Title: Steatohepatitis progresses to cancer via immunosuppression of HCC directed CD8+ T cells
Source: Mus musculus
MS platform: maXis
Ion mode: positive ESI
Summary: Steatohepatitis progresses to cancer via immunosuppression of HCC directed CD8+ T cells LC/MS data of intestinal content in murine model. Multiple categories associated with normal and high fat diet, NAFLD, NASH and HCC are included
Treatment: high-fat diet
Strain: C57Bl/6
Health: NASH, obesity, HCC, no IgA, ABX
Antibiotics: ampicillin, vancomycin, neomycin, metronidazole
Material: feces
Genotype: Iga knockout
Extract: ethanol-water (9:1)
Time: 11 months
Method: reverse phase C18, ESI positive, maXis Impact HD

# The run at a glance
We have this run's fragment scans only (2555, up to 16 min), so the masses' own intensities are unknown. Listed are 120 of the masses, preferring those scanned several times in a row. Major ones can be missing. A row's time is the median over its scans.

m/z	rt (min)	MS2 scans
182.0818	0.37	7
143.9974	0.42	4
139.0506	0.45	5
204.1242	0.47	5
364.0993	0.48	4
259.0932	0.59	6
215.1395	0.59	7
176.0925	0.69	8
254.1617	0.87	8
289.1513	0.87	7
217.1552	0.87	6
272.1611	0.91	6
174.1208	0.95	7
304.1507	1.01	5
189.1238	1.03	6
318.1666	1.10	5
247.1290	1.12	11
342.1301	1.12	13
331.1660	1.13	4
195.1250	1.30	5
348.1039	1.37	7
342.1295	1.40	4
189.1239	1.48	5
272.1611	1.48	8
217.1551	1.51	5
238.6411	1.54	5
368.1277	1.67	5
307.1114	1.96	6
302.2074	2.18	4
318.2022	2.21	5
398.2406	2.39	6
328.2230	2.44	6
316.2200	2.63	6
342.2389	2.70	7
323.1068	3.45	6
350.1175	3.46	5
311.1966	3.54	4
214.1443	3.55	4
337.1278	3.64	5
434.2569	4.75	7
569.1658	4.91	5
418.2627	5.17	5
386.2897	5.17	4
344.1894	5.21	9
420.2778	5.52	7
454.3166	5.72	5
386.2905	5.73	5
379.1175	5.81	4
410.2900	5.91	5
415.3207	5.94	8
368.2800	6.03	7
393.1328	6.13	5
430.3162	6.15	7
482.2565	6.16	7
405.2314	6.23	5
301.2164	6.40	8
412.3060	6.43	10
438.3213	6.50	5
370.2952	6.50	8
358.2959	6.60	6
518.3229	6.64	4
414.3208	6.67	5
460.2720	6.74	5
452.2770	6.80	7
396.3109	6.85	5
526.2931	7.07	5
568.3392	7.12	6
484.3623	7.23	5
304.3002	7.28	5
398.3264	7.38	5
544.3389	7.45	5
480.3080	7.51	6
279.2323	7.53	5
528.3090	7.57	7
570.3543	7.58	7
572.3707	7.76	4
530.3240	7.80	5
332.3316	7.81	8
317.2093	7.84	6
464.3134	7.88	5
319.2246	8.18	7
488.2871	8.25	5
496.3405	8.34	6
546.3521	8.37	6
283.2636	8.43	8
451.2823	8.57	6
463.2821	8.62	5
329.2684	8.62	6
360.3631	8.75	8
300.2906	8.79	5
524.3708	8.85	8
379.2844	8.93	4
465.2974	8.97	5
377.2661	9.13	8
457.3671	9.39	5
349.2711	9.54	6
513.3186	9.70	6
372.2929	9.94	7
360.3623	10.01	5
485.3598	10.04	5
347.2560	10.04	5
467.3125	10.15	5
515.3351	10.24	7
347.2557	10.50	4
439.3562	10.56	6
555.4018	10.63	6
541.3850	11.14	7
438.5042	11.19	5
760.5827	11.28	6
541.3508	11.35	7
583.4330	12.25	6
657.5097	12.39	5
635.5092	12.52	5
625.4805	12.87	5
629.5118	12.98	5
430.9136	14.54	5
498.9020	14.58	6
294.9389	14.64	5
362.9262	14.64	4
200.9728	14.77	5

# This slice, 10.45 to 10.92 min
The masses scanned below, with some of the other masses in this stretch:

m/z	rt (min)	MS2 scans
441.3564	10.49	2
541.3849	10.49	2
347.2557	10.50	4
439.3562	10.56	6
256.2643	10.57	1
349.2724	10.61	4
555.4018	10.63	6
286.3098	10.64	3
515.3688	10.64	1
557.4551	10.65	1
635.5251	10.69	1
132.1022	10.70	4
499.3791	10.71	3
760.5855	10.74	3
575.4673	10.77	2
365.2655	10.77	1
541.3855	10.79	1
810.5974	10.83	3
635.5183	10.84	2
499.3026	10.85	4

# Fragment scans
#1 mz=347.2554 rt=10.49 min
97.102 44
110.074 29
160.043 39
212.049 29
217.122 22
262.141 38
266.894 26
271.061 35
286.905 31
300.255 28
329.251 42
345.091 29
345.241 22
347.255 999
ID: Best ion formula, uncertain: C20H36NaO3+. Another ion of the same compound would help confirm this.

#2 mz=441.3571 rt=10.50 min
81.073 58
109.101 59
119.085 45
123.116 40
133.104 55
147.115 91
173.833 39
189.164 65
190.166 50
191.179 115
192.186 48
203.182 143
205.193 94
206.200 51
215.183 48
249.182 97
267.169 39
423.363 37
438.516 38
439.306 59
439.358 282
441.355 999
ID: Formula: undetermined. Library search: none.

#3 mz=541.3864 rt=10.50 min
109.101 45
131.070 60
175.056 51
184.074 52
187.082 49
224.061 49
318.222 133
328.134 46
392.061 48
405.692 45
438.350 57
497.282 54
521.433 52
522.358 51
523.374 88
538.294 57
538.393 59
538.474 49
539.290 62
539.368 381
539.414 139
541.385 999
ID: Losses from the precursor: H2O to 523.374. Fragments with one fitting formula: 109.101 C8H13+. Formula: undetermined. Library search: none.

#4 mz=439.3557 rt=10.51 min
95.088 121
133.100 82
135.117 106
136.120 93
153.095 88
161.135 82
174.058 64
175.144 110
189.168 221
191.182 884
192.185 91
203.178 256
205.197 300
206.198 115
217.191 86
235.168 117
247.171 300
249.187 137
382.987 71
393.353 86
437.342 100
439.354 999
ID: Composition C30H47O2+; not identified further.

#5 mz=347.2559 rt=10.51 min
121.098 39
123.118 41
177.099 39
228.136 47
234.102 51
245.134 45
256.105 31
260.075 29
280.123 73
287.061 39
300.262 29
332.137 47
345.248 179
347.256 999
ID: Composition C20H36NaO3+; not identified further. Another ion of the same compound would help confirm this.

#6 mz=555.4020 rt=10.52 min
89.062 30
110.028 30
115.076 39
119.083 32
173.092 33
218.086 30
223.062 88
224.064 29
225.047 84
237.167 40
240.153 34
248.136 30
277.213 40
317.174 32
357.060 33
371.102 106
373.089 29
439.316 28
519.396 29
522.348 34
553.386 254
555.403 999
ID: Best ion formula, uncertain: C35H55O5+. This scan alone may not settle the call.

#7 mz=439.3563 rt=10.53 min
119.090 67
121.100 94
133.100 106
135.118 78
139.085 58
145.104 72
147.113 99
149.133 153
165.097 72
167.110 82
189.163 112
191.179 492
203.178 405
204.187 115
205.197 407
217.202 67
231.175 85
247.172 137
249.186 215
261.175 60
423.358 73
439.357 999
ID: Composition C30H47O2+; not identified further. Estimated probability 1.00.
Annotated peaks:
121.100 C9H13+
133.100 C10H13+
135.118 C10H15+
149.133 C11H17+
189.163 C14H21+
191.179 C14H23+
203.178 C15H23+
205.197 C15H25+
231.175 C16H23O+
249.186 C16H25O2+
439.357 precursor

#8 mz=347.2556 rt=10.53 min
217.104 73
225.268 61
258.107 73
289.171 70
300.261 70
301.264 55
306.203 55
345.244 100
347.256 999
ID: Composition C20H36NaO3+; not identified further. Another ion of the same compound would help confirm this.

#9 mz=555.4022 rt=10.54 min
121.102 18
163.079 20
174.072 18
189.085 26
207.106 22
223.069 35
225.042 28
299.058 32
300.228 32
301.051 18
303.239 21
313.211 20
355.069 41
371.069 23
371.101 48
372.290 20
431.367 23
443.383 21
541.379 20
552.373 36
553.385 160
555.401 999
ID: Best ion formula, uncertain: C35H55O5+. This scan alone may not settle the call.

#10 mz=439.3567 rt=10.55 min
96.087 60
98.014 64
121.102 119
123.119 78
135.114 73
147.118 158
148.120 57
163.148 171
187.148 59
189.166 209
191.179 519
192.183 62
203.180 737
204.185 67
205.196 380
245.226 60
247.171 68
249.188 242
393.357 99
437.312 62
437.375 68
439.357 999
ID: Composition C30H47O2+; not identified further. Estimated probability 1.00.
Annotated peaks:
121.102 C9H13+
147.118 C11H15+
163.148 C12H19+
187.148 C14H19+
191.179 C14H23+
203.180 C15H23+
205.196 C15H25+
245.226 C18H29+
247.171 C16H23O2+
439.357 precursor

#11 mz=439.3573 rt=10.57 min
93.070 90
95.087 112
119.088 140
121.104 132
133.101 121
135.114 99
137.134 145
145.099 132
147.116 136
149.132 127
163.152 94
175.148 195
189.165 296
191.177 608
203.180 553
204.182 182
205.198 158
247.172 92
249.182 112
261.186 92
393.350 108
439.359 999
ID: Composition C30H47O2+; not identified further.

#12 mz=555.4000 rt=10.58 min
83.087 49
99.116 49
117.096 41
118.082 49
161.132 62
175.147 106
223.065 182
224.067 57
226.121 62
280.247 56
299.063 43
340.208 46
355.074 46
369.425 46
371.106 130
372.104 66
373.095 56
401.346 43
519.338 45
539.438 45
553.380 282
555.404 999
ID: Best ion formula, uncertain: C35H55O5+. This scan alone may not settle the call.

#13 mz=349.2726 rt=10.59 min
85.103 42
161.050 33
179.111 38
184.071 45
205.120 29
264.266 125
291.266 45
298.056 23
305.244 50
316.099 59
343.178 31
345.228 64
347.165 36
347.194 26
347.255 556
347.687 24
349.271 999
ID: Composition C20H38NaO3+; not identified further. Another ion of the same compound would help confirm this.

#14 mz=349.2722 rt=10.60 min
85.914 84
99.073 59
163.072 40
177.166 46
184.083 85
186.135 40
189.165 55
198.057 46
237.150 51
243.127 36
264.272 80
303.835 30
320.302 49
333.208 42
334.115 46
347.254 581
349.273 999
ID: Best ion formula, uncertain: C22H37O3+. This scan alone may not settle the call.

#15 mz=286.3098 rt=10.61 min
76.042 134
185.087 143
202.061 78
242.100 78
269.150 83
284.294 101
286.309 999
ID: Best ion formula, uncertain: C18H40NO+. This scan alone may not settle the call.

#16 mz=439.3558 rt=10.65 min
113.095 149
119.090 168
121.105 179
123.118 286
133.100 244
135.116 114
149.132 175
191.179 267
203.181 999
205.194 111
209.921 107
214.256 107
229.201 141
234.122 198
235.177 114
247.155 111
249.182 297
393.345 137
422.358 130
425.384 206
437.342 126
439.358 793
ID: Composition C30H47O2+; not identified further.

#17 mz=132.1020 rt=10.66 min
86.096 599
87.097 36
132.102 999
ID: Likely formula C6H13NO2 ([M+H]+, ion C6H14NO2+). Estimated probability 0.91.
Annotated peaks:
86.096 C5H12N+ (CH2O2 lost)
132.102 precursor

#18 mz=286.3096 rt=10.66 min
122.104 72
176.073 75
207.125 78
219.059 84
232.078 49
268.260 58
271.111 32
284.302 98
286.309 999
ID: Best ion formula, uncertain: C18H40NO+. This scan alone may not settle the call.

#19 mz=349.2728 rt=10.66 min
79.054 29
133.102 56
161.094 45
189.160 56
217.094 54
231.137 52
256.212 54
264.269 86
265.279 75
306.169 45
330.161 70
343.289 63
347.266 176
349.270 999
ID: Fragments with one fitting formula: 133.102 C10H13+, 79.054 C6H7+. Formula: undetermined. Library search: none.

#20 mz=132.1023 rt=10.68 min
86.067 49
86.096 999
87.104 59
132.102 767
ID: Tentatively Leucine, CC(C)CC(N)C(=O)O or a related isomer (C6H13NO2, [M+H]+). Estimated probability 0.63. Class: Carboxylic acids and derivatives.
Annotated peaks:
86.096 C5H12N+ (CH2O2 lost)
132.102 precursor

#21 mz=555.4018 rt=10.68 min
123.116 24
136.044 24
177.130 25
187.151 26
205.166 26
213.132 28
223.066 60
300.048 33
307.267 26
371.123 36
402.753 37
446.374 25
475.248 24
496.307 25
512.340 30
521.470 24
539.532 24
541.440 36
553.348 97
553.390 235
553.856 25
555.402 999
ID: Best ion formula, uncertain: C35H55O5+. This scan alone may not settle the call.

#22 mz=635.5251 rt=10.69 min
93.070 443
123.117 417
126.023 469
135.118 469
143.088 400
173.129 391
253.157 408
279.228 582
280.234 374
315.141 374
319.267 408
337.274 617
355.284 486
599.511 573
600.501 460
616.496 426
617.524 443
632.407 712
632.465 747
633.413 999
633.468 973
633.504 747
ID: Best ion formula, uncertain: C39H71O6+.

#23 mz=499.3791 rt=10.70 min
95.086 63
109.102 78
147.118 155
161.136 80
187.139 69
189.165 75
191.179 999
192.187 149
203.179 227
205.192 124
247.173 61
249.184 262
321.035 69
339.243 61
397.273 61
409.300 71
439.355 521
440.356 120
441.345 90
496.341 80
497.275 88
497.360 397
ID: Composition C32H51O4+; not identified further. Estimated probability 0.99. Class: Prenol lipids.
Annotated peaks:
95.086 C7H11+
109.102 C8H13+
147.118 C11H15+
189.165 C14H21+
191.179 C14H23+
203.179 C15H23+
249.184 C16H25O2+
397.273 C26H37O3+
439.355 C30H47O2+ (C2H4O2 lost)

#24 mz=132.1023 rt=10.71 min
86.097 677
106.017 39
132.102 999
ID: Likely formula C6H13NO2 ([M+H]+, ion C6H14NO2+). Estimated probability 0.91. Class: Carboxylic acids and derivatives.
Annotated peaks:
86.097 C5H12N+ (CH2O2 lost)
132.102 precursor

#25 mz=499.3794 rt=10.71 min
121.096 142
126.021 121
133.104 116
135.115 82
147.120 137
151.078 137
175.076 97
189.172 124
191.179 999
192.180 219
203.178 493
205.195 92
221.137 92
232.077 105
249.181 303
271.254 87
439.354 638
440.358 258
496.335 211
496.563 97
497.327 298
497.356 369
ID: Composition C32H51O4+; not identified further. Some main peaks are unassigned, so the spectrum may be mixed.

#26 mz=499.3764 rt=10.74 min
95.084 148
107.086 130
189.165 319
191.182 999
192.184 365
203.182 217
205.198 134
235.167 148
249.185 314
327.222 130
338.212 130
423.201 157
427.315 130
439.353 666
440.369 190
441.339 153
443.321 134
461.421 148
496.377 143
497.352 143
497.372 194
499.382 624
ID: Best ion formula, uncertain: C32H51O4+. Some main peaks are unassigned, so the spectrum may be mixed.

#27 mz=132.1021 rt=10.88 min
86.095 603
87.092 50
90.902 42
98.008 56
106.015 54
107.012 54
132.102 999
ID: Likely formula C6H13NO2 ([M+H]+, ion C6H14NO2+). This scan alone may not settle the call. Estimated probability 0.93.
Annotated peaks:
86.095 C5H12N+ (CH2O2 lost)
132.102 precursor
Ranked candidates for C6H13NO2 [M+H]+:
Leucine, CC(C)CC(N)C(=O)O 47%
Isoleucine, CCC(C)C(N)C(=O)O 6%
none of these 47%

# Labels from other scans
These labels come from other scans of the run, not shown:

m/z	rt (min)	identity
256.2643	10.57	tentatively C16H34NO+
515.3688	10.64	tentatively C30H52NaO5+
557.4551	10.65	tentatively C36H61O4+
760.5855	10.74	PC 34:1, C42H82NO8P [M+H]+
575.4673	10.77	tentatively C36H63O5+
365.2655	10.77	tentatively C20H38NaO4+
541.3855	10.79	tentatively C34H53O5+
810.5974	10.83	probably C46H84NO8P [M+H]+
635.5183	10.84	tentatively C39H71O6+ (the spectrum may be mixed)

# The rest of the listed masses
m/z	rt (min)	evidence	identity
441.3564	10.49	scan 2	unknown
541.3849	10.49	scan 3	unknown
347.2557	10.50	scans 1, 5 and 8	tentatively C20H36NaO3+
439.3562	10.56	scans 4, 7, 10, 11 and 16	probably C30H47O2+
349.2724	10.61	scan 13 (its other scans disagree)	probably C20H38NaO3+
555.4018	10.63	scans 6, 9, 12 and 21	tentatively C35H55O5+
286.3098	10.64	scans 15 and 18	tentatively C18H40NO+
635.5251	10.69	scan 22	tentatively C39H71O6+
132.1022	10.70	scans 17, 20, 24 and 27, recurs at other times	tentatively Leucine or an isomer, C6H13NO2 [M+H]+ (perhaps background, or a peak's tail)
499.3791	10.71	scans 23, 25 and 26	C32H51O4+
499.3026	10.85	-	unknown